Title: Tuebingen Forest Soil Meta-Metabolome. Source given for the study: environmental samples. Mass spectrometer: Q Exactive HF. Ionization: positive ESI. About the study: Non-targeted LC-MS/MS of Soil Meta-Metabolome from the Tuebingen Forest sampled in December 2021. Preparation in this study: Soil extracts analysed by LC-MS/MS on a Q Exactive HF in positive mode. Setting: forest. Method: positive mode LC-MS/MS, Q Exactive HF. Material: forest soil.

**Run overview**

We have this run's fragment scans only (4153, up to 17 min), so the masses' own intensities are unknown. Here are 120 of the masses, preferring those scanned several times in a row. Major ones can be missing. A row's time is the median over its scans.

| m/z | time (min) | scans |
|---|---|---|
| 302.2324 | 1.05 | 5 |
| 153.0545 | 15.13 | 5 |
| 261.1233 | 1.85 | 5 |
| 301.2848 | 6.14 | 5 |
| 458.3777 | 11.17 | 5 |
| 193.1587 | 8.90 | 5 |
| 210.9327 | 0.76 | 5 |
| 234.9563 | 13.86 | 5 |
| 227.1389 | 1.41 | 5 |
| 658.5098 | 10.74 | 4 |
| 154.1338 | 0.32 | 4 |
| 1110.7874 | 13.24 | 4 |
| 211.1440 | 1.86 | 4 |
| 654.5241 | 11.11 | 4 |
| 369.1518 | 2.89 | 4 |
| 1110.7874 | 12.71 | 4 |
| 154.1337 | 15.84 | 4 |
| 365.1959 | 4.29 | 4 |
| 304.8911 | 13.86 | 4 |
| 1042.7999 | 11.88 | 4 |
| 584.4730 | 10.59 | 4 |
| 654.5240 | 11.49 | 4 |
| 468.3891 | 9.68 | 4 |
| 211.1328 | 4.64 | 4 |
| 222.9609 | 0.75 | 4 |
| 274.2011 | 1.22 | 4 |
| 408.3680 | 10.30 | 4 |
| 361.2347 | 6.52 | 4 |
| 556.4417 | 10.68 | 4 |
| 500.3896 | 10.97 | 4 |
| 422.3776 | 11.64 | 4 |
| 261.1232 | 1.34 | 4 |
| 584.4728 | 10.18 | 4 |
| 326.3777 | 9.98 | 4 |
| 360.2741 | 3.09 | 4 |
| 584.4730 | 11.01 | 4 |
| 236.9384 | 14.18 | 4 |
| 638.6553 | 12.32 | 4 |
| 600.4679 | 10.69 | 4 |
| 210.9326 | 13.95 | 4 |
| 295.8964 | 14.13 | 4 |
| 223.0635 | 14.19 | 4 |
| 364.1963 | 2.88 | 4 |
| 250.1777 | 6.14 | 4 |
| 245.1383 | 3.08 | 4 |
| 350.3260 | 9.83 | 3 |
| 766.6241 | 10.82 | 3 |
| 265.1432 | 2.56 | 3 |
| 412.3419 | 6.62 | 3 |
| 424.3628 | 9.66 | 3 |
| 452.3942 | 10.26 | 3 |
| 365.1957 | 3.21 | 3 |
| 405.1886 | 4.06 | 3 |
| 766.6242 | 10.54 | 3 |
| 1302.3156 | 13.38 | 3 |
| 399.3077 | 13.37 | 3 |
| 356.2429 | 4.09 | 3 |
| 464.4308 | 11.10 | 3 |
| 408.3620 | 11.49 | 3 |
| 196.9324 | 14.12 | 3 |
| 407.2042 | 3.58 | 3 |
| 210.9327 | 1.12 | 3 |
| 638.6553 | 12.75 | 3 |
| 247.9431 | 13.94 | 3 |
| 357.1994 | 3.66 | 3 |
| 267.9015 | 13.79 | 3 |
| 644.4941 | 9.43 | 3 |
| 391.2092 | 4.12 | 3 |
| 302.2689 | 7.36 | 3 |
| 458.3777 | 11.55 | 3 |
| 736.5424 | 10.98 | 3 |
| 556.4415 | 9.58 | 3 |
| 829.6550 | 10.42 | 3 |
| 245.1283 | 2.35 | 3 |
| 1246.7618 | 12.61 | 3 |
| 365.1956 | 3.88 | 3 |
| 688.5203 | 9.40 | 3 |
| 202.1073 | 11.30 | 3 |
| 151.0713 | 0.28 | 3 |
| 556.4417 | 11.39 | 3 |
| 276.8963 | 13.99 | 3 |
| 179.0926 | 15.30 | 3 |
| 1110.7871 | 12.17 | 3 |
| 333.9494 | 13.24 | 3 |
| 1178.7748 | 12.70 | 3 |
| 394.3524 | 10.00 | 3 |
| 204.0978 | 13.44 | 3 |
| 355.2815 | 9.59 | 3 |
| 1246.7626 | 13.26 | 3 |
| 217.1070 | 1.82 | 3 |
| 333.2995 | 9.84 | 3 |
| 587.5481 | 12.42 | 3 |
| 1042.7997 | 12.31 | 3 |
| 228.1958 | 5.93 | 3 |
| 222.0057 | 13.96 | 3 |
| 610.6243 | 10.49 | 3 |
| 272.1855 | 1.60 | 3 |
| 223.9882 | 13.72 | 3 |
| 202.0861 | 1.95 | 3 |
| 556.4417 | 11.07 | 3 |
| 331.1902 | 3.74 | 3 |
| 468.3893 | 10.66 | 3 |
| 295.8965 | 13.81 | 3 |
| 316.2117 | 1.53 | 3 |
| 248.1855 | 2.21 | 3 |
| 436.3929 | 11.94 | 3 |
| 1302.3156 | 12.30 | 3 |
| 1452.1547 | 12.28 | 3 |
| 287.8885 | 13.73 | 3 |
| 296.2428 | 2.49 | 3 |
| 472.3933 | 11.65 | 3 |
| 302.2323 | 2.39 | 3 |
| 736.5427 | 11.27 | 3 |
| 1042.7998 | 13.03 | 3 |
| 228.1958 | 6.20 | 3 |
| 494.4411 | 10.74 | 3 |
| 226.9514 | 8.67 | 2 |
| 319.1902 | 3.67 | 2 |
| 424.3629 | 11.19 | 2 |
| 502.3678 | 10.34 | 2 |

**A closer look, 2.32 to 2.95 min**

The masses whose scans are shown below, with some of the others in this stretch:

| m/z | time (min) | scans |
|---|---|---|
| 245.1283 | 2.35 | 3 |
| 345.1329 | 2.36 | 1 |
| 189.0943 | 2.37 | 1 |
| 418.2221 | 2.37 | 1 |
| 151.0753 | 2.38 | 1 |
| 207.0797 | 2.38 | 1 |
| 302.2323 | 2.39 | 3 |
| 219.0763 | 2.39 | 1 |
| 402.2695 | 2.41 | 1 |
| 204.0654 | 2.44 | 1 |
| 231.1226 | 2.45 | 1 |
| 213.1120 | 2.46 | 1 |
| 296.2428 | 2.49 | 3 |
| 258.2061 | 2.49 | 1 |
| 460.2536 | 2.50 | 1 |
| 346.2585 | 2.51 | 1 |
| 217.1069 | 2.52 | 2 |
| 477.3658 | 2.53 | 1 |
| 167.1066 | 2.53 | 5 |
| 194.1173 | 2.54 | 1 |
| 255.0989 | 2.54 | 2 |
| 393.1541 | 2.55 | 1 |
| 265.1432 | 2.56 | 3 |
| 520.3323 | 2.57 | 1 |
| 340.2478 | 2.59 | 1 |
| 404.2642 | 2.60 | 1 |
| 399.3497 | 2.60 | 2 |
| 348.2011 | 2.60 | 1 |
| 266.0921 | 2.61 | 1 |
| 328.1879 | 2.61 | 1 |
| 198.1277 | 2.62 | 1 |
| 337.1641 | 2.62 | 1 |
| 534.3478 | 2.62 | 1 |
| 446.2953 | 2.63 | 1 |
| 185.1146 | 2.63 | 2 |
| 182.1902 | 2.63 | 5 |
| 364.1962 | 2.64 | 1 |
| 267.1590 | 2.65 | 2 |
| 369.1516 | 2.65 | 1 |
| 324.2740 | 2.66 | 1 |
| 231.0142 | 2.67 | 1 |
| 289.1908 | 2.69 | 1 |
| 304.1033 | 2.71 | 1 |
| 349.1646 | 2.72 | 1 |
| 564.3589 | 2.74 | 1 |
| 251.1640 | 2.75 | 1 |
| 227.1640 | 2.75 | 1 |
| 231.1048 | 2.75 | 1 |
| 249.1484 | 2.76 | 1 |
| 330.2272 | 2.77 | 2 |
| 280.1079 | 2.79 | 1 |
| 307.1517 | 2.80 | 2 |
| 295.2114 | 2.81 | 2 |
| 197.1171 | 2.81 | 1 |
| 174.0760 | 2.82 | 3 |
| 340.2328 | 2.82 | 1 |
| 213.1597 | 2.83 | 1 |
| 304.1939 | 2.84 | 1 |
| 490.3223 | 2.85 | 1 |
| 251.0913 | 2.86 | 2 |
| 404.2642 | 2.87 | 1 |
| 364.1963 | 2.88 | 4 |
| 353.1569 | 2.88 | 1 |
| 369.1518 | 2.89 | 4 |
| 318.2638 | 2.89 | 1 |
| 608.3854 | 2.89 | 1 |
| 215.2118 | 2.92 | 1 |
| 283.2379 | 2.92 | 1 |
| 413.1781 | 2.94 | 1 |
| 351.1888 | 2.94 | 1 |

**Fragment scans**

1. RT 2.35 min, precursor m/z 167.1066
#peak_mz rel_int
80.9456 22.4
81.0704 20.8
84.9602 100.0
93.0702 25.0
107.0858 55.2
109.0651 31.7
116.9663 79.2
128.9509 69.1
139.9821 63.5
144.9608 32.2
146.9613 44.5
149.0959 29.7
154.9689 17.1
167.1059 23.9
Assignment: C10H15O2+; most likely C10H14O2 as [M+H]+. No structure assigned. Some main peaks are unassigned, so the spectrum may be mixed.

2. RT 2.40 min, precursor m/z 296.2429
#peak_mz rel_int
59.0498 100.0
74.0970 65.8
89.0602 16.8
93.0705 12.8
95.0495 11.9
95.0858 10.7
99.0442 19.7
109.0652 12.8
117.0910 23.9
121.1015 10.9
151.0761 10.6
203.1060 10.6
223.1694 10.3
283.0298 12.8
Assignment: Tentative composition C14H34NO5+. This spectrum alone may not be enough to confirm it. (p = 0.75).
Peaks: 59.0498: C3H7O+; 89.0602: C4H9O2+; 93.0705: C7H9+; 95.0495: C6H7O+; 95.0858: C7H11+; 99.0442: C5H7O2+; 109.0652: C7H9O+; 117.0910: C6H13O2+; 121.1015: C9H13+

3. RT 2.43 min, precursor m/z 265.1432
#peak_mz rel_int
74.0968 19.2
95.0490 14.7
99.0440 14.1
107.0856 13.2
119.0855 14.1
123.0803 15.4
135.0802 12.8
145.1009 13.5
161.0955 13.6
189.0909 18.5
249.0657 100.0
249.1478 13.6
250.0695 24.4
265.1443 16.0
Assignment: C15H21O4+; most likely C15H20O4 as [M+H]+. No structure assigned.

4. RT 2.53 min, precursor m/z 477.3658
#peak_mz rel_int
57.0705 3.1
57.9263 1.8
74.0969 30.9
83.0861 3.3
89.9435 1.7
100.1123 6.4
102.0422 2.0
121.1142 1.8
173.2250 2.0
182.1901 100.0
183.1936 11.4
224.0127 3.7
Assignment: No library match. No confident formula. Fragments with one fitting formula: 100.1123 C6H14N+, 74.0969 C4H12N+.

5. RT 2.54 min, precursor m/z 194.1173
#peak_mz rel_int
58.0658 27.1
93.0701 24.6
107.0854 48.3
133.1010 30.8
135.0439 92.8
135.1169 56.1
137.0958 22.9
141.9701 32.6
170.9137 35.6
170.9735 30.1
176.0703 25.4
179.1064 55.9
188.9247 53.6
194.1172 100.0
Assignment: The ion is C11H16NO2+. (p = 0.96).
Peaks: 58.0658: C3H8N+; 93.0701: C7H9+; 107.0854: C8H11+ (C3H5NO2 lost); 133.1010: C10H13+ (CH3NO2 lost); 135.0439: C8H7O2+ (C3H9N lost); 135.1169: C10H15+ (CHNO2 lost); 137.0958: C9H13O+ (C2H3NO lost); 194.1172: precursor

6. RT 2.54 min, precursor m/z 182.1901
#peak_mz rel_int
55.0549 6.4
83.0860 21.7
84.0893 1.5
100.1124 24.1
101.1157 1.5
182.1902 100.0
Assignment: The ion is C12H24N+. (p = 1.00). Class: Organonitrogen compounds.
Peaks: 55.0549: C4H7+; 83.0860: C6H11+ (C6H13N lost); 100.1124: C6H14N+ (C6H10 lost); 182.1902: precursor

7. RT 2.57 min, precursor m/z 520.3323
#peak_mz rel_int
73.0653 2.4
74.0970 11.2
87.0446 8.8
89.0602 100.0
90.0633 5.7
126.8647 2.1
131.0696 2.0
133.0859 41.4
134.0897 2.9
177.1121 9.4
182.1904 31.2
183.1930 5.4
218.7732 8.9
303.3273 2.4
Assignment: The ion is C22H50NO12+. (p = 0.98). Class: Organooxygen compounds.
Peaks: 87.0446: C4H7O2+; 89.0602: C4H9O2+; 133.0859: C6H13O3+; 177.1121: C8H17O4+; 182.1904: C12H24N+

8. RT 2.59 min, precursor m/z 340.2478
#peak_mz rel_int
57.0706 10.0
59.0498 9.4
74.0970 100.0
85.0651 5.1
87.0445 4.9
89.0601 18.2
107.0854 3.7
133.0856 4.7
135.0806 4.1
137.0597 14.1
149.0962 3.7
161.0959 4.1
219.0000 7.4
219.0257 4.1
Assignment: The ion is C19H34NO4+. (p = 1.00).
Peaks: 57.0706: C4H9+; 59.0498: C3H7O+; 85.0651: C5H9O+; 87.0445: C4H7O2+; 135.0806: C9H11O+; 137.0597: C8H9O2+; 161.0959: C11H13O+

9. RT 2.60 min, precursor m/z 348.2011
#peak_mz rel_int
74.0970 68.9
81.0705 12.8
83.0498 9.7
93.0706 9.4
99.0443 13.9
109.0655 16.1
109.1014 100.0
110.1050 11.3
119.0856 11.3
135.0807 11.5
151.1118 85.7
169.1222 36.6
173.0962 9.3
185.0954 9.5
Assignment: Tentative composition C16H30NO7+. (p = 0.58).
Peaks: 81.0705: C6H9+; 83.0498: C5H7O+; 93.0706: C7H9+; 99.0443: C5H7O2+; 109.0655: C7H9O+; 109.1014: C8H13+; 119.0856: C9H11+; 135.0807: C9H11O+; 151.1118: C10H15O+; 169.1222: C10H17O2+; 173.0962: C12H13O+

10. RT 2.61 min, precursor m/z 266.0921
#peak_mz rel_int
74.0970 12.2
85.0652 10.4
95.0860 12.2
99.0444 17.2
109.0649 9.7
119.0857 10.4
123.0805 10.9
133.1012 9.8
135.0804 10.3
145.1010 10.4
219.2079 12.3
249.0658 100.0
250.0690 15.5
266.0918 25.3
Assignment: Formula C15H11N3O2 ([M+H]+), rings plus double bonds: 12. No structure assigned.
Peaks: 99.0444: C5H7O2+; 249.0658: C15H9N2O2+ (NH3 lost); 266.0918: precursor

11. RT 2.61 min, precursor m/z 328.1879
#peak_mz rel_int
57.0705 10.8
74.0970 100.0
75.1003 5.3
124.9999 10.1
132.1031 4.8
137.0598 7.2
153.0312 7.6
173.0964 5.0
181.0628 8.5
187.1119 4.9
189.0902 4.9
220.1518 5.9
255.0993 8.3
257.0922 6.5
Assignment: Tentative composition C18H27NNaO3+. Another ion of the same compound would help confirm this. (p = 0.62).
Peaks: 57.0705: C4H9+; 74.0970: C4H12N+; 132.1031: C6H14NO2+; 137.0598: C8H9O2+; 153.0312: C9H6NaO+; 173.0964: C12H13O+; 181.0628: C11H10NaO+; 187.1119: C13H15O+; 255.0993: C14H16NaO3+ (C4H11N lost)

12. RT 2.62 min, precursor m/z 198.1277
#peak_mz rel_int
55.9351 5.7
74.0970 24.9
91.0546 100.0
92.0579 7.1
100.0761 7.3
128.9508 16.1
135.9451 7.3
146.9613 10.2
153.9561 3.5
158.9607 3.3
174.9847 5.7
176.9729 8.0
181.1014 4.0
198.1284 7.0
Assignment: The ion is C14H16N+. (p = 1.00).
Peaks: 91.0546: C7H7+; 198.1284: precursor

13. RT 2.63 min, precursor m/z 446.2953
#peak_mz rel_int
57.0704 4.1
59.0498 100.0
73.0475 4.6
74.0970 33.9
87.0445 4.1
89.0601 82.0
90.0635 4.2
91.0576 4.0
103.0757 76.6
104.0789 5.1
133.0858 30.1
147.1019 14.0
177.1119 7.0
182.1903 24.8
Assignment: The ion is C19H44NO10+. (p = 0.96). Class: Organooxygen compounds.
Peaks: 57.0704: C4H9+; 59.0498: C3H7O+; 87.0445: C4H7O2+; 89.0601: C4H9O2+; 103.0757: C5H11O2+; 133.0858: C6H13O3+; 147.1019: C7H15O3+; 177.1119: C8H17O4+; 182.1903: C12H24N+

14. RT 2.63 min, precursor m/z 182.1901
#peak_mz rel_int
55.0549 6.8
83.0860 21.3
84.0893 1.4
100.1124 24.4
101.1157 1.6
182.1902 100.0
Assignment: The ion is C12H24N+. (p = 1.00). Class: Organonitrogen compounds.
Peaks: 55.0549: C4H7+; 83.0860: C6H11+ (C6H13N lost); 100.1124: C6H14N+ (C6H10 lost); 182.1902: precursor

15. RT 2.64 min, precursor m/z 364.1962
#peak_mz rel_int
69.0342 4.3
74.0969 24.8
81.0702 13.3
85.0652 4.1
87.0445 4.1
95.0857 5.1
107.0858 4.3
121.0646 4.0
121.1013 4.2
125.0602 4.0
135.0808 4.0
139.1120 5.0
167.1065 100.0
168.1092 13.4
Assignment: The ion is C16H30NO8+. (p = 1.00).
Peaks: 69.0342: C4H5O+; 81.0702: C6H9+; 85.0652: C5H9O+; 87.0445: C4H7O2+; 95.0857: C7H11+; 107.0858: C8H11+; 121.0646: C8H9O+; 121.1013: C9H13+; 139.1120: C9H15O+; 167.1065: C10H15O2+

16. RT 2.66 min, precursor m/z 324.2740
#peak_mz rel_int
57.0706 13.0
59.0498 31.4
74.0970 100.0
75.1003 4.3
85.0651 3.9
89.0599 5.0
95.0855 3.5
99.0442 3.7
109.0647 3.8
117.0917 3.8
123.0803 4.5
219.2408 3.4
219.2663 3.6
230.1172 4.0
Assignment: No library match. No confident formula. Fragments with one fitting formula: 89.0599 C4H9O2+, 74.0970 C4H12N+.

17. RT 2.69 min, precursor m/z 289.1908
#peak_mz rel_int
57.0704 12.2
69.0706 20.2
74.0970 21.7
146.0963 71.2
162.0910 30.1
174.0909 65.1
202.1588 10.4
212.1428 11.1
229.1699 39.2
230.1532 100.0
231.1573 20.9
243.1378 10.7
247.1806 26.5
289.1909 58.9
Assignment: Tentative composition C17H25N2O2+. (p = 0.53).
Peaks: 57.0704: C4H9+; 69.0706: C5H9+; 74.0970: C4H12N+; 146.0963: C10H12N+; 162.0910: C10H12NO+; 174.0909: C11H12NO+; 202.1588: C14H20N+ (C3H5NO2 lost); 229.1699: C15H21N2+ (C2H4O2 lost); 243.1378: C16H19O2+ (CH6N2 lost); 247.1806: C15H23N2O+ (C2H2O lost); 289.1909: precursor

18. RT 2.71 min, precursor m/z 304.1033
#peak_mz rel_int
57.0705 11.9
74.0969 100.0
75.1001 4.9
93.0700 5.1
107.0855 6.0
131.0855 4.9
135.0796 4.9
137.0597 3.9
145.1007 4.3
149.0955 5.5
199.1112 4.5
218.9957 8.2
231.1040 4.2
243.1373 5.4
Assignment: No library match. Candidate ion formulas, none certain: C13H22NO3S2+ 0.22; C12H18NO8+ 0.09. Fragments with one fitting formula: 93.0700 C7H9+, 74.0969 C4H12N+.

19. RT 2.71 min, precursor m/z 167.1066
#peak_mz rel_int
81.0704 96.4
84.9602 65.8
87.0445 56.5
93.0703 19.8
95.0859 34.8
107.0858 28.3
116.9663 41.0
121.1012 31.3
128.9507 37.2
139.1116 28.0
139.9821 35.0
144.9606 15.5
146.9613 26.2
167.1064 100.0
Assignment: C10H15O2+; most likely C10H14O2 as [M+H]+. No structure assigned. (p = 0.93).
Peaks: 81.0704: C6H9+ (C4H6O2 lost); 87.0445: C4H7O2+ (C6H8 lost); 93.0703: C7H9+ (C3H6O2 lost); 95.0859: C7H11+ (C3H4O2 lost); 107.0858: C8H11+ (C2H4O2 lost); 121.1012: C9H13+ (CH2O2 lost); 139.1116: C9H15O+ (CO lost); 167.1064: precursor

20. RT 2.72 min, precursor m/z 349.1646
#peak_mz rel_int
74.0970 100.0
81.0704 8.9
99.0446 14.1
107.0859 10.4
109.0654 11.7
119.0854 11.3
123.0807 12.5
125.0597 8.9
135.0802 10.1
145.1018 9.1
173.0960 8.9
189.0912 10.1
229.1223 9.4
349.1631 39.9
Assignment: Tentative composition C19H25O6+.

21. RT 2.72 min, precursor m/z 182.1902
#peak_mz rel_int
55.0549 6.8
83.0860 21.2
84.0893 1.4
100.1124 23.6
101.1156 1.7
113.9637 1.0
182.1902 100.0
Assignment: The ion is C12H24N+. (p = 1.00). Class: Organonitrogen compounds.
Peaks: 55.0549: C4H7+; 83.0860: C6H11+ (C6H13N lost); 100.1124: C6H14N+ (C6H10 lost); 182.1902: precursor

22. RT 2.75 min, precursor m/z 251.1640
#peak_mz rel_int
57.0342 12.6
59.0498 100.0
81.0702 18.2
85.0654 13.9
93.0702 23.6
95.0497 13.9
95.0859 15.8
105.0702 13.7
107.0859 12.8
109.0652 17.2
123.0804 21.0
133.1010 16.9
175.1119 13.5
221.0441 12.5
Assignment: C15H23O3+; most likely C15H22O3 as [M+H]+. No structure assigned. (p = 0.96).
Peaks: 57.0342: C3H5O+; 59.0498: C3H7O+; 81.0702: C6H9+; 85.0654: C5H9O+; 93.0702: C7H9+; 95.0497: C6H7O+; 95.0859: C7H11+; 105.0702: C8H9+; 107.0859: C8H11+; 109.0652: C7H9O+; 123.0804: C8H11O+; 133.1010: C10H13+; 175.1119: C12H15O+ (C3H8O2 lost)

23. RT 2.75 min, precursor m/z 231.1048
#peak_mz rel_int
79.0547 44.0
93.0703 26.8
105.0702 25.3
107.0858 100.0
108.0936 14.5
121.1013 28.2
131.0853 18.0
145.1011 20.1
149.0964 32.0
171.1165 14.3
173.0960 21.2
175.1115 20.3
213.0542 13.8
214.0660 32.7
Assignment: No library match. Candidate ion formulas, none certain: C11H19O3S+ 0.39. Fragments with one fitting formula: 121.1013 C9H13+, 107.0858 C8H11+, 93.0703 C7H9+, 79.0547 C6H7+.

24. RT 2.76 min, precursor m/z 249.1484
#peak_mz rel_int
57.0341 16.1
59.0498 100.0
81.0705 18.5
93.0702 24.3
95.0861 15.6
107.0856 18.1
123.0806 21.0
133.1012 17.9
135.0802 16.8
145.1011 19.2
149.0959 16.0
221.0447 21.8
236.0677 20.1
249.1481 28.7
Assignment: The ion is C15H21O3+. (p = 1.00).
Peaks: 57.0341: C3H5O+; 59.0498: C3H7O+; 81.0705: C6H9+; 93.0702: C7H9+; 95.0861: C7H11+; 107.0856: C8H11+; 123.0806: C8H11O+; 133.1012: C10H13+; 135.0802: C9H11O+; 145.1011: C11H13+; 149.0959: C10H13O+; 249.1481: precursor

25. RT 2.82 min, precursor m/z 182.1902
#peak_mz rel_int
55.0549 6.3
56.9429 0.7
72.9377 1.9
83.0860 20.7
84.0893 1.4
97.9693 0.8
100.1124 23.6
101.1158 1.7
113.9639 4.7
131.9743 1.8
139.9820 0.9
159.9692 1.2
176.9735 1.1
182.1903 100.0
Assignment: The ion is C12H24N+. (p = 1.00). Class: Organonitrogen compounds.
Peaks: 55.0549: C4H7+; 83.0860: C6H11+ (C6H13N lost); 100.1124: C6H14N+ (C6H10 lost); 182.1903: precursor

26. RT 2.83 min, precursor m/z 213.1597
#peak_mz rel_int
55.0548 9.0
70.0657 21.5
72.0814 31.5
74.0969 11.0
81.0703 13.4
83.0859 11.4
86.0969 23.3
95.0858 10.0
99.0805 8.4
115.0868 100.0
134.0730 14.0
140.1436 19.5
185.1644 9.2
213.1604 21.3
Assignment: Tentative composition C11H21N2O2+. (p = 0.90).
Peaks: 55.0548: C4H7+; 70.0657: C4H8N+; 72.0814: C4H10N+; 74.0969: C4H12N+; 81.0703: C6H9+; 83.0859: C6H11+; 86.0969: C5H12N+; 95.0858: C7H11+; 99.0805: C6H11O+; 115.0868: C5H11N2O+ (C6H10O lost); 134.0730: C9H10O+•; 140.1436: C9H18N+ (C2H3NO2 lost); 185.1644: C10H21N2O+ (CO lost); 213.1604: precursor

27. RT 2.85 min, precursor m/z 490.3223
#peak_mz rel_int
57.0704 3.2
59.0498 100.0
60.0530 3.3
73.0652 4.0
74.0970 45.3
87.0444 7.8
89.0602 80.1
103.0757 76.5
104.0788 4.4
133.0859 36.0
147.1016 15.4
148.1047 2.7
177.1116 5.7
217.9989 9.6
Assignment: The ion is C21H48NO11+. (p = 0.92). Class: Organooxygen compounds.
Peaks: 59.0498: C3H7O+; 73.0652: C4H9O+; 87.0444: C4H7O2+; 89.0602: C4H9O2+; 103.0757: C5H11O2+; 133.0859: C6H13O3+; 147.1016: C7H15O3+; 177.1116: C8H17O4+

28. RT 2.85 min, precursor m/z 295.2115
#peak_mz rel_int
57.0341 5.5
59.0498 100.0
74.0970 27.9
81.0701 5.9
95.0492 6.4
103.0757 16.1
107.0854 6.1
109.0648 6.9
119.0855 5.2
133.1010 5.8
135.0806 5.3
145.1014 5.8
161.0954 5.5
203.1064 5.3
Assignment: C14H31O6+; most likely C14H30O6 as [M+H]+. No structure assigned. (p = 0.72).
Peaks: 57.0341: C3H5O+; 59.0498: C3H7O+; 81.0701: C6H9+; 95.0492: C6H7O+; 103.0757: C5H11O2+; 107.0854: C8H11+; 109.0648: C7H9O+; 119.0855: C9H11+; 133.1010: C10H13+; 135.0806: C9H11O+; 145.1014: C11H13+

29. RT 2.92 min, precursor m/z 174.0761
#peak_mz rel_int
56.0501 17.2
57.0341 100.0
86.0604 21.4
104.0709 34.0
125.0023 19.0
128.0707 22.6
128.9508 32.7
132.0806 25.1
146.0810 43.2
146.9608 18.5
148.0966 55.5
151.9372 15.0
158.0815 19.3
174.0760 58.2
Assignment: The ion is C7H12NO4+. (p = 0.98).
Peaks: 56.0501: C3H6N+; 57.0341: C3H5O+; 86.0604: C4H8NO+ (C3H4O3 lost); 104.0709: C4H10NO2+ (C3H2O2 lost); 128.0707: C6H10NO2+ (CH2O2 lost); 146.0810: C6H12NO3+ (CO lost); 174.0760: precursor

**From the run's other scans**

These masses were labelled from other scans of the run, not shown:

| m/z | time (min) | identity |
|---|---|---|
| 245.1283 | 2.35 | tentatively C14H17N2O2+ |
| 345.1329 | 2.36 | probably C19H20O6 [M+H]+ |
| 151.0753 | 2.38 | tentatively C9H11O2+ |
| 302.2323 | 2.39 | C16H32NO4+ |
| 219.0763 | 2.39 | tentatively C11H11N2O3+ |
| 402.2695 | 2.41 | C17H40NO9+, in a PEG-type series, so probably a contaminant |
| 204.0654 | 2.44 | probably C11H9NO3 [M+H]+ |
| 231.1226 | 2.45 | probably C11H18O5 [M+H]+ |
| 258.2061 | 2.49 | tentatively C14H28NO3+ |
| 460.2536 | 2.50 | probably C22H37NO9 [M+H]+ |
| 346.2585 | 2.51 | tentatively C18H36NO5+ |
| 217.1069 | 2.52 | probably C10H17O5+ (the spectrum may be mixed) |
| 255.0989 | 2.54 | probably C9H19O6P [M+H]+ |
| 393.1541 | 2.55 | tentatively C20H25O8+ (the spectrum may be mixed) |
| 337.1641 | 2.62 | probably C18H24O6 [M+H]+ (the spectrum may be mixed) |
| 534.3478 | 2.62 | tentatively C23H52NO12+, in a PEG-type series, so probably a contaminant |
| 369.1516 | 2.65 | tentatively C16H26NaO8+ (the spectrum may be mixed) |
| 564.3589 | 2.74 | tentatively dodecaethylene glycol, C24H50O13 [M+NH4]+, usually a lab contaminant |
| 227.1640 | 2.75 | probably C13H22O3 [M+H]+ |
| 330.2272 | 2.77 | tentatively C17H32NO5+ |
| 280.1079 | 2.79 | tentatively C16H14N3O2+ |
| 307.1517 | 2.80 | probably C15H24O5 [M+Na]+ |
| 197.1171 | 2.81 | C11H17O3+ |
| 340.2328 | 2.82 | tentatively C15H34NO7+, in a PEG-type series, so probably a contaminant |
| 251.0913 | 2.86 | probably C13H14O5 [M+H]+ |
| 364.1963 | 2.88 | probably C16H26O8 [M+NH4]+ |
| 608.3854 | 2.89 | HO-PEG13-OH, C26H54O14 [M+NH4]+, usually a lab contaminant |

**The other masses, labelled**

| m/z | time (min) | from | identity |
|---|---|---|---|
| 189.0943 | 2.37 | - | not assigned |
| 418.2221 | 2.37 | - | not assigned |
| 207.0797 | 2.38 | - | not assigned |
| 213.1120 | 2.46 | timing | probably [M+H-H2O]+ of the molecule that gives 231.1226 (C11H18O5) |
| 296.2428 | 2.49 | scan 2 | tentatively C14H34NO5+ |
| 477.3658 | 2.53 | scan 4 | not assigned |
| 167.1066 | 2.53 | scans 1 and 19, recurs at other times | probably C10H14O2 [M+H]+ (the spectrum may be mixed) (perhaps background, or a peak's tail) |
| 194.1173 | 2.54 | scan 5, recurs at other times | C11H16NO2+ (perhaps background, or a peak's tail) |
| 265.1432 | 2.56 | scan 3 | probably C15H20O4 [M+H]+ |
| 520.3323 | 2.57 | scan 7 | C22H50NO12+ |
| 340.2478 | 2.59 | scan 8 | C19H34NO4+ |
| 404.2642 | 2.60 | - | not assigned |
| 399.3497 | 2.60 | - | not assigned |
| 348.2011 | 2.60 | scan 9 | tentatively C16H30NO7+ |
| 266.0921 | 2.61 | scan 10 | probably C15H11N3O2 [M+H]+ |
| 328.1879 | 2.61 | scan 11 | tentatively C18H27NNaO3+ |
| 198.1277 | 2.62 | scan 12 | C14H16N+ |
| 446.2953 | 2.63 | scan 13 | C19H44NO10+, in a PEG-type series, so probably a contaminant |
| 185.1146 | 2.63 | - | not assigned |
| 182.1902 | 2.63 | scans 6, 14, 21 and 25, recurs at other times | C12H24N+ (perhaps background, or a peak's tail) |
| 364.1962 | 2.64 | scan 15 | C16H30NO8+ |
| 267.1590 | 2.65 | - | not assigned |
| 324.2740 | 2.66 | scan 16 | not assigned |
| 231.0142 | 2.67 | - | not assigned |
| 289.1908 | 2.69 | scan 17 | tentatively C17H25N2O2+ |
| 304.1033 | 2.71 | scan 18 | not assigned |
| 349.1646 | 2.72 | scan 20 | tentatively C19H25O6+ |
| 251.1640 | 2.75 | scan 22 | probably C15H22O3 [M+H]+ |
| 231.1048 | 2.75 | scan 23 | not assigned |
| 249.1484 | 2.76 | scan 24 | C15H21O3+ |
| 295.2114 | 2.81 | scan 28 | probably C14H30O6 [M+H]+ |
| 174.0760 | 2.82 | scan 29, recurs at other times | C7H12NO4+ (perhaps background, or a peak's tail) |
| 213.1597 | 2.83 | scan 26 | tentatively C11H21N2O2+ |
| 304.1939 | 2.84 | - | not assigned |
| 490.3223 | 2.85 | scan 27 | C21H48NO11+, in a PEG-type series, so probably a contaminant |
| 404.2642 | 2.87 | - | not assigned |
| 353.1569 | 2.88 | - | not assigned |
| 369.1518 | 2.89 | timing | probably [M+Na]+ of the molecule that gives 364.1963 (C16H26O8) |
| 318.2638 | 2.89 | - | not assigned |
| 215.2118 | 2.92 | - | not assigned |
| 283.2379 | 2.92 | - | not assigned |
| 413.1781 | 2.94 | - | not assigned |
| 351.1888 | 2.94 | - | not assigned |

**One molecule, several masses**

- At 2.45 min, 2 masses probably come from one molecule, C11H18O5: 231.1226 [M+H]+ and 213.1120 [M+H-H2O]+.
- At 2.88 min, 2 masses probably come from one molecule, C16H26O8: 364.1963 [M+NH4]+ and 369.1518 [M+Na]+.